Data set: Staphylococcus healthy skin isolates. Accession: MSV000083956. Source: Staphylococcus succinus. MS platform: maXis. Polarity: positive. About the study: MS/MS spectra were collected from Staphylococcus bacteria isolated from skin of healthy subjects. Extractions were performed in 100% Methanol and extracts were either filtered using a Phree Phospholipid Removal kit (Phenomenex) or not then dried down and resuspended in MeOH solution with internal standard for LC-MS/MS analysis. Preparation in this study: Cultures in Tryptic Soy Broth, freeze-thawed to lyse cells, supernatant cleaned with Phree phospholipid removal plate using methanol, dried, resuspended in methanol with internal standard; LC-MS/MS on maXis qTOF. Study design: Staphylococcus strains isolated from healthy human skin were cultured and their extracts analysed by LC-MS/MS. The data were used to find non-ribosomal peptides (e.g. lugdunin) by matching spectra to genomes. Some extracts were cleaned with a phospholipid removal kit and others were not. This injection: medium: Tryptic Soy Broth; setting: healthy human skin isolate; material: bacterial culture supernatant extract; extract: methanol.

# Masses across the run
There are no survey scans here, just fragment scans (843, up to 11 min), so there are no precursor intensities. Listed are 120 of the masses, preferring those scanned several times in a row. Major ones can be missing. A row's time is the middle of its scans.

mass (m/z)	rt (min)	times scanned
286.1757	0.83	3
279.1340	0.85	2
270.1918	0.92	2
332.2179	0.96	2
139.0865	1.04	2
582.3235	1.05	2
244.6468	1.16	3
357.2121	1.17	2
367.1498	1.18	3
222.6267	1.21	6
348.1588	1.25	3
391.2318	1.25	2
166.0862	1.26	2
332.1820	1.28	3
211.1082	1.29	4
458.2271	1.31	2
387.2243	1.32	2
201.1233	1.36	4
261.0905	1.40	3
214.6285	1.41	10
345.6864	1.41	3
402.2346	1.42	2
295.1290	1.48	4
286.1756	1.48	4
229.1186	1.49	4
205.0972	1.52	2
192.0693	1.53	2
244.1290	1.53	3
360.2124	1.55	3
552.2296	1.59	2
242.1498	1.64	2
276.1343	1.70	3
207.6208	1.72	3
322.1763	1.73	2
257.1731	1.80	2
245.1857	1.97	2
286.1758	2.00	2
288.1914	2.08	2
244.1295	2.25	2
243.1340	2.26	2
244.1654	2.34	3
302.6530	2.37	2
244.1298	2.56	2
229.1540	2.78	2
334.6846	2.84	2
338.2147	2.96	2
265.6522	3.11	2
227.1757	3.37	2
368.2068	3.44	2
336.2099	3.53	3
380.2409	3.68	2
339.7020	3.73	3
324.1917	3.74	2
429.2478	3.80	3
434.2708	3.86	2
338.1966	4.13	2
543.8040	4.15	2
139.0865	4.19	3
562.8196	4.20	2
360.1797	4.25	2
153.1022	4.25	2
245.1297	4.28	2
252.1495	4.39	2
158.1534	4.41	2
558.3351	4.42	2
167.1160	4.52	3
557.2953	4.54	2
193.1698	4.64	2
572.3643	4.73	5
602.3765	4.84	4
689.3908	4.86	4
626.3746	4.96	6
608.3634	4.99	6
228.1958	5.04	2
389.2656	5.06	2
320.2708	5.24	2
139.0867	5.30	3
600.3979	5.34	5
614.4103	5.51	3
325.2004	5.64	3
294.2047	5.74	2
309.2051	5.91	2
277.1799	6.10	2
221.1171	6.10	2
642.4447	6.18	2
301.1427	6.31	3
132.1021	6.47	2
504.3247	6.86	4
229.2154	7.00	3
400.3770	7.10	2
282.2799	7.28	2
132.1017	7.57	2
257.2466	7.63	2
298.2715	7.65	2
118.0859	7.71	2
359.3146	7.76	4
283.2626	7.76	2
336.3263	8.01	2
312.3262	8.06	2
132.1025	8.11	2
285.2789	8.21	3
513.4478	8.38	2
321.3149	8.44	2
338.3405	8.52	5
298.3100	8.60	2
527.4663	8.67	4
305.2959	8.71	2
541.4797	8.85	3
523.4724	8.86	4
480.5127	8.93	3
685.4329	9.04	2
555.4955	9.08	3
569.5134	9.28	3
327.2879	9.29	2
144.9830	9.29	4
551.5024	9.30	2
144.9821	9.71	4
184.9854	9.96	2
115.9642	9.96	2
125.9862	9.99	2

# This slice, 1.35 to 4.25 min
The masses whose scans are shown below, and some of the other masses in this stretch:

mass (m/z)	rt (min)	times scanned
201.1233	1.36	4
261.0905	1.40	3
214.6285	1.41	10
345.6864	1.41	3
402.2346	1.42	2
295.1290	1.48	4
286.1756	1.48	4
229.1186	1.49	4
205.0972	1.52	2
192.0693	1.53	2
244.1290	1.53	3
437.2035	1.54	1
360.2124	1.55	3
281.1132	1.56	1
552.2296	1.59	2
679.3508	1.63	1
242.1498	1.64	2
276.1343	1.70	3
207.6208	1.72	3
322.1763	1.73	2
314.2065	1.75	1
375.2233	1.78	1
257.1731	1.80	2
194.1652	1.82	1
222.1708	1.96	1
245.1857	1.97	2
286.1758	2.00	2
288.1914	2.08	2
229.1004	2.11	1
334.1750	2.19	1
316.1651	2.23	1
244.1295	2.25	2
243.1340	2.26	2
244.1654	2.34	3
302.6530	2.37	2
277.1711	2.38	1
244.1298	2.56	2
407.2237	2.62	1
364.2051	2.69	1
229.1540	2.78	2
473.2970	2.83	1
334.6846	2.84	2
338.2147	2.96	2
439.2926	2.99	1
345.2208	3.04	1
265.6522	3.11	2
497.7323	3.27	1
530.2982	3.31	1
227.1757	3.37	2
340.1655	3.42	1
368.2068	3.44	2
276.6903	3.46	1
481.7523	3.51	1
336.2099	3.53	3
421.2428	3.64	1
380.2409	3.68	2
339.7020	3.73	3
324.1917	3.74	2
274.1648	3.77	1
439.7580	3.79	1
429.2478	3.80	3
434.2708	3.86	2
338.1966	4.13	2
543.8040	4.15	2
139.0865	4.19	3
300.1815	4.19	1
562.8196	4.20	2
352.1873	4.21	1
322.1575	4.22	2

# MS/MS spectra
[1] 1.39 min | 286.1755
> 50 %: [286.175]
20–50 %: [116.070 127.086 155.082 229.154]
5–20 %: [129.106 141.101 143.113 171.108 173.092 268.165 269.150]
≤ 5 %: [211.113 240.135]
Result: Likely formula C13H23N3O4 ([M+H]+, ion C13H24N3O4+). Likely class: Polypeptides.
Candidates for C13H23N3O4 [M+H]+, with the chance of each: Gly-Pro-Ile, CCC(C)C(NC(=O)C1CCCN1C(=O)CN)C(=O)O 0.20; Gly-Pro-Leu, CC(C)CC(NC(=O)C1CCCN1C(=O)CN)C(=O)O 0.17; none of these 0.63

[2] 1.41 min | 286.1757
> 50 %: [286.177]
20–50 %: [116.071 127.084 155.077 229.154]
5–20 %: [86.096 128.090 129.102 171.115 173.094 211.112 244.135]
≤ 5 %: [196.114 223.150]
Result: Likely formula C13H23N3O4 ([M+H]+, ion C13H24N3O4+).

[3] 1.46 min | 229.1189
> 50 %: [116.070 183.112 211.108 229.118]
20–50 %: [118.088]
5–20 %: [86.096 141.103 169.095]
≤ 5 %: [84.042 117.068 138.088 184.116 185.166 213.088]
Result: The ion is C10H17N2O4+. Likely class: Carboxylic acids and derivatives.

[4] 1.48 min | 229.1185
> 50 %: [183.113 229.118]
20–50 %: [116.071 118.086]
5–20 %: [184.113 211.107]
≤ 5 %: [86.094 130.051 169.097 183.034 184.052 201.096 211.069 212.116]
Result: The ion is C10H17N2O4+. Likely class: Carboxylic acids and derivatives. May be an in-source fragment.

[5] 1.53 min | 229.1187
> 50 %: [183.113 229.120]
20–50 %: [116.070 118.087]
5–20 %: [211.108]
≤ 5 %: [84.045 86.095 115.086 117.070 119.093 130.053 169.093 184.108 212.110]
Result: The ion is C10H17N2O4+. Likely class: Carboxylic acids and derivatives. May be an in-source fragment.

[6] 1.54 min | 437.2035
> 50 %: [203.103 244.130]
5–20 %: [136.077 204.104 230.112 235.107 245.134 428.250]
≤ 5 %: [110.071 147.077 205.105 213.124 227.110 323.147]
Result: Formula candidates: C20H29N4O7+, score 0.18.

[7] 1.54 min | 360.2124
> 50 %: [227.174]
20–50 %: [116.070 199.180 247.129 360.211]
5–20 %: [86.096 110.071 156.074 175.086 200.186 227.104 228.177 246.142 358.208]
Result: Likely formula C16H29N3O6 ([M+H]+, ion C16H30N3O6+).
Candidates for C16H29N3O6 [M+H]+, with the chance of each: Leu-Leu-Asp, CC(C)CC(N)C(=O)NC(CC(C)C)C(=O)NC(CC(=O)O)C(=O)O 0.11; Ile-Ile-Asp, CCC(C)C(N)C(=O)NC(C(=O)NC(CC(=O)O)C(=O)O)C(C)CC 0.10; Leu-Ile-Asp, CCC(C)C(NC(=O)C(N)CC(C)C)C(=O)NC(CC(=O)O)C(=O)O 0.10; Ile-Leu-Asp, CCC(C)C(N)C(=O)NC(CC(C)C)C(=O)NC(CC(=O)O)C(=O)O 0.10; none of these 0.59

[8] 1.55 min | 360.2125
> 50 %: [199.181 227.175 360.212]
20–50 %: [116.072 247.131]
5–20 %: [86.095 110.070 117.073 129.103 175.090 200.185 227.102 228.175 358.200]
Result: Likely formula C16H29N3O6 ([M+H]+, ion C16H30N3O6+).
Candidates for C16H29N3O6 [M+H]+, with the chance of each: Leu-Leu-Asp, CC(C)CC(N)C(=O)NC(CC(C)C)C(=O)NC(CC(=O)O)C(=O)O 0.11; Ile-Ile-Asp, CCC(C)C(N)C(=O)NC(C(=O)NC(CC(=O)O)C(=O)O)C(C)CC 0.10; Leu-Ile-Asp, CCC(C)C(NC(=O)C(N)CC(C)C)C(=O)NC(CC(=O)O)C(=O)O 0.10; Ile-Leu-Asp, CCC(C)C(N)C(=O)NC(CC(C)C)C(=O)NC(CC(=O)O)C(=O)O 0.10; none of these 0.59

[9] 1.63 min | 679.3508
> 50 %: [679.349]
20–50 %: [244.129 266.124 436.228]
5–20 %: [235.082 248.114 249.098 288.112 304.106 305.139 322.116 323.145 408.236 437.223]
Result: Likely formula C29H46N10O9 ([M+H]+, ion C29H47N10O9+).
Candidates for C29H46N10O9 [M+H]+, with the chance of each: CC(C)CC(NC(=O)CNC(=O)C(CCC(N)=O)NC(=O)C(N)Cc1cnc[nH]1)C(=O)N1CCCC1C(=O)NC(CCC(N)=O)C(=O)O 0.38; CC(NC(=O)C(NC(=O)C(Cc1cnc[nH]1)NC(=O)C(N)CCC(N)=O)C(C)C)C(=O)N1CCCC1C(=O)NC(CCC(N)=O)C(=O)O (in silico) 0.07; none of these 0.55

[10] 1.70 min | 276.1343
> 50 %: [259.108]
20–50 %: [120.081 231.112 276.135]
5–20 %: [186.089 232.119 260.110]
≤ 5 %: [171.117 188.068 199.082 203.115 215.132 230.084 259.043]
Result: The ion is C14H18N3O3+. Likely class: Carboxylic acids and derivatives.

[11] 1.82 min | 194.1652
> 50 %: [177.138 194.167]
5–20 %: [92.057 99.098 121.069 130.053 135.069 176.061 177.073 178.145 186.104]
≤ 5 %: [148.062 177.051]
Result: Neutral losses: NH3 to 177.138. The ion is C11H20N3+. This scan alone may not settle the call.

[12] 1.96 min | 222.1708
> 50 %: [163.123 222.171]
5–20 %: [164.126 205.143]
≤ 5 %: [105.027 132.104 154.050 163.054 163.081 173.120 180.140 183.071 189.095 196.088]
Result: Neutral losses: NH3 to 205.143.

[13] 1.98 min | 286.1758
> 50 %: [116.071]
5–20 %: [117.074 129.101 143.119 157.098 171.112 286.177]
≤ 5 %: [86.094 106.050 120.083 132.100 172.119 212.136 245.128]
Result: Likely formula C13H23N3O4 ([M+H]+, ion C13H24N3O4+).
Candidates for C13H23N3O4 [M+H]+, with the chance of each: Ala-Val-Pro, CC(N)C(=O)NC(C(=O)N1CCCC1C(=O)O)C(C)C 0.05; CC(C)CC(N)C(=O)NCC(=O)N1CCCC1C(=O)O 0.05; Gly-Leu-Pro, CC(C)CC(NC(=O)CN)C(=O)N1CCCC1C(=O)O 0.04; none of these 0.86

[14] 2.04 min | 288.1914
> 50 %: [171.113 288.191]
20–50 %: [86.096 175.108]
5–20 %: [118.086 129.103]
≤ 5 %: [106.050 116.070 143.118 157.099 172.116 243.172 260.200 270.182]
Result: Likely formula C13H25N3O4 ([M+H]+, ion C13H26N3O4+).
Candidates for C13H25N3O4 [M+H]+, with the chance of each: Ile-Gly-Val, CCC(C)C(N)C(=O)NCC(=O)NC(C(=O)O)C(C)C 0.05; Leu-Gly-Val, CC(C)CC(N)C(=O)NCC(=O)NC(C(=O)O)C(C)C 0.05; none of these 0.90

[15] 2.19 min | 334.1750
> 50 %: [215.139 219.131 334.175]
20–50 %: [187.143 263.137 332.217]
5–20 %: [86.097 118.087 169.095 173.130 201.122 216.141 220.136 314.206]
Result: Tentatively Ala-Pro-Phe, CC(N)C(=O)N1CCCC1C(=O)NC(Cc1ccccc1)C(=O)O or a related isomer (C17H23N3O4, [M+H]+).

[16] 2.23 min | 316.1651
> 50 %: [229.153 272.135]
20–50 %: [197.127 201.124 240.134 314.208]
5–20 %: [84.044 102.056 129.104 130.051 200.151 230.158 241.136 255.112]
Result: Low-mass fragments fit 129.104 C6H13N2O+, 102.056 C4H8NO2+.

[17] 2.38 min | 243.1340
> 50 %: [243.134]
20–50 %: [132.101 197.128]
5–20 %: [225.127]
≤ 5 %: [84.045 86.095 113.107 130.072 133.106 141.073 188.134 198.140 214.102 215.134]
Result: Likely formula C11H18N2O4 ([M+H]+, ion C11H19N2O4+). Likely class: Carboxylic acids and derivatives.
Candidates for C11H18N2O4 [M+H]+, with the chance of each: Pyroglutamylleucine, CC(C)CC(NC(=O)C1CCC(=O)N1)C(=O)O 0.35; 2-[(5-oxopyrrolidine-2-carbonyl)amino]hexanoic acid, CCCCC(NC(=O)C1CCC(=O)N1)C(=O)O 0.06; PyroglutamylIsoleucine, CCC(C)C(NC(=O)C1CCC(=O)N1)C(=O)O 0.05; none of these 0.54

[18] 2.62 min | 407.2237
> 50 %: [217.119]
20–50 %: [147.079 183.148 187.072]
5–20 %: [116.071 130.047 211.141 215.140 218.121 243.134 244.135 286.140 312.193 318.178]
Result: Low-mass fragments fit 116.071 C5H10NO2+.

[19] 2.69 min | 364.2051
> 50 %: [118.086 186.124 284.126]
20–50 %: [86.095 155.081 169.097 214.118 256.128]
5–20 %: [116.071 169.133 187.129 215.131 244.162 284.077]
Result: Low-mass fragments fit 118.086 C5H12NO2+, 116.071 C5H10NO2+, 86.095 C5H12N+. Possible markers: 86.095 (leucine or isoleucine immonium).

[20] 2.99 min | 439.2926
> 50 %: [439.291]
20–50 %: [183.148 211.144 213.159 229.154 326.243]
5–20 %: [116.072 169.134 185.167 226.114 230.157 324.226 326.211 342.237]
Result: Likely formula C22H38N4O5 ([M+H]+, ion C22H39N4O5+). Likely class: Polypeptides.
Candidates for C22H38N4O5 [M+H]+, with the chance of each: CCC(C)C(N)C(=O)N1CCCC1C(=O)NC(CC(C)C)C(=O)N1CCCC1C(=O)O (in silico) 0.07; CC(C)CC(N)C(=O)N1CCCC1C(=O)NC(CC(C)C)C(=O)N1CCCC1C(=O)O (in silico) 0.06; CCC(C)C(NC(=O)C1CCCN1C(=O)C(N)CC(C)C)C(=O)N1CCCC1C(=O)O (in silico) 0.04; none of these 0.83

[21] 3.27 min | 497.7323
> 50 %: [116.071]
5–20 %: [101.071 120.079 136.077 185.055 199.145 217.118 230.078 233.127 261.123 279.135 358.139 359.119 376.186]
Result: Low-mass fragments fit 116.071 C5H10NO2+, 101.071 C4H9N2O+.

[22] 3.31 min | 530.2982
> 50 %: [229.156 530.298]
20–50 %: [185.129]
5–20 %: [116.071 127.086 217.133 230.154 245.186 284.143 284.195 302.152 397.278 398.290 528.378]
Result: Likely formula C27H39N5O6 ([M+H]+, ion C27H40N5O6+). Likely class: Polypeptides.
Candidates for C27H39N5O6 [M+H]+, with the chance of each: CC(C)CC(NC(=O)C1CCCN1C(=O)C(Cc1ccccc1)NC(=O)C1CCCN1C(=O)CN)C(=O)O 0.16; CCC(C)C(NC(=O)C1CCCN1C(=O)C(Cc1ccccc1)NC(=O)C1CCCN1C(=O)CN)C(=O)O 0.13; none of these 0.71

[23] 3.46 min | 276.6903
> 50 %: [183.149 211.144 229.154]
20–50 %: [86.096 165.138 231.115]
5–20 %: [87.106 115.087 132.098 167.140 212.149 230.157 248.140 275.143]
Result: No confident match or formula.

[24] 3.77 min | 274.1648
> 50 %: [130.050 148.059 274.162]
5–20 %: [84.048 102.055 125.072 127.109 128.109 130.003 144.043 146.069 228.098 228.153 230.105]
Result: Likely Glu-C8:0, CCCCCCCC(=O)NC(CCC(=O)O)C(=O)O (C13H23NO5, [M+H]+). Likely class: Carboxylic acids and derivatives.
Candidates for C13H23NO5 [M+H]+, with the chance of each: Glu-C8:0, CCCCCCCC(=O)NC(CCC(=O)O)C(=O)O 0.76; none of these 0.24

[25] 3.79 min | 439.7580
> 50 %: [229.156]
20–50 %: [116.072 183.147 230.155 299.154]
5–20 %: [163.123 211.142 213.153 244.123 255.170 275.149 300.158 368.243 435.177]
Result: Low-mass fragments fit 116.072 C5H10NO2+.

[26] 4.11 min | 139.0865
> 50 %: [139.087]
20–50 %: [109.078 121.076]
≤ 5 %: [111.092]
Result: Likely formula C7H10N2O ([M+H]+, ion C7H11N2O+).
Candidates for C7H10N2O [M+H]+, with the chance of each: [2-(1H-imidazol-2-yl)cyclopropyl]methanol, OCC1CC1c1ncc[nH]1 0.15; 2-(6-methylpyrazin-2-yl)ethanol, Cc1cncc(CCO)n1 0.07; [(2-methyl-3-pyridinyl)amino]methanol, Cc1ncccc1NCO 0.06; none of these 0.72

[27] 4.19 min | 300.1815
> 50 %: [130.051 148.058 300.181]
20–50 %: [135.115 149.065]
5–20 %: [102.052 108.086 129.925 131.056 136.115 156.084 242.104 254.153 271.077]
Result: Tentative composition C15H26NO5+.

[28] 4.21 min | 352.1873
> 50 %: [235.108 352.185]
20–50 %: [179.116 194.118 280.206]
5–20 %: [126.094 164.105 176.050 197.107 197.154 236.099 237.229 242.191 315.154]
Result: The ion is C20H27NNaO3+. Another ion of the same compound would help confirm this.

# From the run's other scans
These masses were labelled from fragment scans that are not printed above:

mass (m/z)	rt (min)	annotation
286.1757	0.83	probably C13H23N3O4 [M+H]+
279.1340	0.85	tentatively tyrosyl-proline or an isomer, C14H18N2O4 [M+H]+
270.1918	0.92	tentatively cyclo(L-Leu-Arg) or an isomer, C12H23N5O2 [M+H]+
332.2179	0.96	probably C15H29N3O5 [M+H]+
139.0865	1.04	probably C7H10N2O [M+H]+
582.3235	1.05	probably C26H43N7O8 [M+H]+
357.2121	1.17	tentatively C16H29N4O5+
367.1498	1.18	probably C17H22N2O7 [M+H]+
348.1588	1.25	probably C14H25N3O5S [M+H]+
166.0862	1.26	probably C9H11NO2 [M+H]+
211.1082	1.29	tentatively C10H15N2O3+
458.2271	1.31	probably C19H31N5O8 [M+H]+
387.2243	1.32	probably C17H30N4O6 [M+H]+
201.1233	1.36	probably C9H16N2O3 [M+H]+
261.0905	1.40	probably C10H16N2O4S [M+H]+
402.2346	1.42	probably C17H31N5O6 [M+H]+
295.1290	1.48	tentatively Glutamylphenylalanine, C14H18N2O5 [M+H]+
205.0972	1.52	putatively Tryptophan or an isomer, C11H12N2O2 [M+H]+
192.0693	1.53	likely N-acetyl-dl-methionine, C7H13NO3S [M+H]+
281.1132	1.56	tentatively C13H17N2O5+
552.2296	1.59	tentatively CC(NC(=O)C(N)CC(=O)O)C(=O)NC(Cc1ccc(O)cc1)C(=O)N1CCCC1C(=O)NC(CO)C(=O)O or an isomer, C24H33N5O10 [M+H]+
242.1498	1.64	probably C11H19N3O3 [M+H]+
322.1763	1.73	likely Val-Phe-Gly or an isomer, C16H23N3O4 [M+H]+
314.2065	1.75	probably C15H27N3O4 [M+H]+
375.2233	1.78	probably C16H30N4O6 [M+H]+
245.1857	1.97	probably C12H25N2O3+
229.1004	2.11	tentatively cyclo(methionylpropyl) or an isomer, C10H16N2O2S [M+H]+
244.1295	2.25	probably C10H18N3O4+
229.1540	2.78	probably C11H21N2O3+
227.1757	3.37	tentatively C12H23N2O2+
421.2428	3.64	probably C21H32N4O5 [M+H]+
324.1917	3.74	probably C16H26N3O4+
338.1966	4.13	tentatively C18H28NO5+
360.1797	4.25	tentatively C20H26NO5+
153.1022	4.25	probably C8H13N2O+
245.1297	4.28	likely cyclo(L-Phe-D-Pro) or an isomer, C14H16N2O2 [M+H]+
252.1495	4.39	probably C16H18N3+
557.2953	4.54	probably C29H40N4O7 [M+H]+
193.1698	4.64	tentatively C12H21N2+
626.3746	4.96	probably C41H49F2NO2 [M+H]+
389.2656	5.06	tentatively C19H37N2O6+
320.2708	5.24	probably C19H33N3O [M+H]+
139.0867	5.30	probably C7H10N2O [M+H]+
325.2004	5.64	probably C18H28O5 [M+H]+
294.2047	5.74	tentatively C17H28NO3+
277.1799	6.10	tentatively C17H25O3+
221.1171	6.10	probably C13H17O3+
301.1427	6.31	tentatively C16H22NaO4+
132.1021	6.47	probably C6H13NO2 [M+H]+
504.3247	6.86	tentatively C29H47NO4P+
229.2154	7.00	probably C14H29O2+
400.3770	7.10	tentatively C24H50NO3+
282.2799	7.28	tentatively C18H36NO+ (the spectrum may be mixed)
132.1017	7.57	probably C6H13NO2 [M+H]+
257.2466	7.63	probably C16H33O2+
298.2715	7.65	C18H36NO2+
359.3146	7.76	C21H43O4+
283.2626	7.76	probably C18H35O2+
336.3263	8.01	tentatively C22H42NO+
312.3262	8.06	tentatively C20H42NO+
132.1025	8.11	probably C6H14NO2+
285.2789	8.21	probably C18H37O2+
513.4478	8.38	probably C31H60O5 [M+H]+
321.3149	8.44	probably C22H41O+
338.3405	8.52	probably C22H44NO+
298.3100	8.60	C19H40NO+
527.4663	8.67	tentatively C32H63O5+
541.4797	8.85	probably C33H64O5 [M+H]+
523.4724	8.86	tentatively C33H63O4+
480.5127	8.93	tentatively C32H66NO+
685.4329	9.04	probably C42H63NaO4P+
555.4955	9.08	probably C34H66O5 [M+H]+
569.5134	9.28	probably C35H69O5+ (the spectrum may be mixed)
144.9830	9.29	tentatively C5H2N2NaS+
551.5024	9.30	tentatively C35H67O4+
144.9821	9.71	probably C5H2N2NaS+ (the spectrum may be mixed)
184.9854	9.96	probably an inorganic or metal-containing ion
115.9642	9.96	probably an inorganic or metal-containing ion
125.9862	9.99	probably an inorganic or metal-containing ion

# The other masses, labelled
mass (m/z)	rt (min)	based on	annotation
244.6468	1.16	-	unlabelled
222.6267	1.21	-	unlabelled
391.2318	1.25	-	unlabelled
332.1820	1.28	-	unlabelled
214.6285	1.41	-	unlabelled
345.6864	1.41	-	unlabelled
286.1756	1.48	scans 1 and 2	probably C13H23N3O4 [M+H]+
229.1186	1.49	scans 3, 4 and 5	C10H17N2O4+
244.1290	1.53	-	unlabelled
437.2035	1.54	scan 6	unlabelled
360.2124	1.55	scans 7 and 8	probably C16H29N3O6 [M+H]+
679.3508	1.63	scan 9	probably C29H46N10O9 [M+H]+
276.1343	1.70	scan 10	C14H18N3O3+
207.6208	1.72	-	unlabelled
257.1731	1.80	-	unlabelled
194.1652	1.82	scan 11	probably C11H20N3+
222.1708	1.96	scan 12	unlabelled
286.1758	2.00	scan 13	probably C13H23N3O4 [M+H]+
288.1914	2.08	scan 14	probably C13H25N3O4 [M+H]+
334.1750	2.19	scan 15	tentatively Ala-Pro-Phe or an isomer, C17H23N3O4 [M+H]+
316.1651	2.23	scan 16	unlabelled
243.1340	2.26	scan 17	probably C11H18N2O4 [M+H]+
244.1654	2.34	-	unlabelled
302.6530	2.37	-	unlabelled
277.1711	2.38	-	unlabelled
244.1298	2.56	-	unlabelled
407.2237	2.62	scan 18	unlabelled
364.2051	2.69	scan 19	unlabelled
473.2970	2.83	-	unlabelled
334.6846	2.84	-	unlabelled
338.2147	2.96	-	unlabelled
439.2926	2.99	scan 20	probably C22H38N4O5 [M+H]+
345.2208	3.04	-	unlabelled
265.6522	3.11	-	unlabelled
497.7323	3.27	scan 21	unlabelled
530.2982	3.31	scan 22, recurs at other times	probably C27H39N5O6 [M+H]+ (perhaps background, or a peak's tail)
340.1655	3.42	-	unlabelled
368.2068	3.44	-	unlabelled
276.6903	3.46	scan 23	unlabelled
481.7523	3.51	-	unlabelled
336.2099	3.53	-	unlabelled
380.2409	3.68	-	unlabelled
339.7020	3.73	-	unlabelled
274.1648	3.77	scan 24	likely Glu-C8:0, C13H23NO5 [M+H]+
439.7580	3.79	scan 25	unlabelled
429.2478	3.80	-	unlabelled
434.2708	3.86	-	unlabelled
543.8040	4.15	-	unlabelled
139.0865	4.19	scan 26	probably C7H10N2O [M+H]+
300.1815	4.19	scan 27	tentatively C15H26NO5+
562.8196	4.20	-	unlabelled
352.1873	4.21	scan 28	probably C20H27NNaO3+
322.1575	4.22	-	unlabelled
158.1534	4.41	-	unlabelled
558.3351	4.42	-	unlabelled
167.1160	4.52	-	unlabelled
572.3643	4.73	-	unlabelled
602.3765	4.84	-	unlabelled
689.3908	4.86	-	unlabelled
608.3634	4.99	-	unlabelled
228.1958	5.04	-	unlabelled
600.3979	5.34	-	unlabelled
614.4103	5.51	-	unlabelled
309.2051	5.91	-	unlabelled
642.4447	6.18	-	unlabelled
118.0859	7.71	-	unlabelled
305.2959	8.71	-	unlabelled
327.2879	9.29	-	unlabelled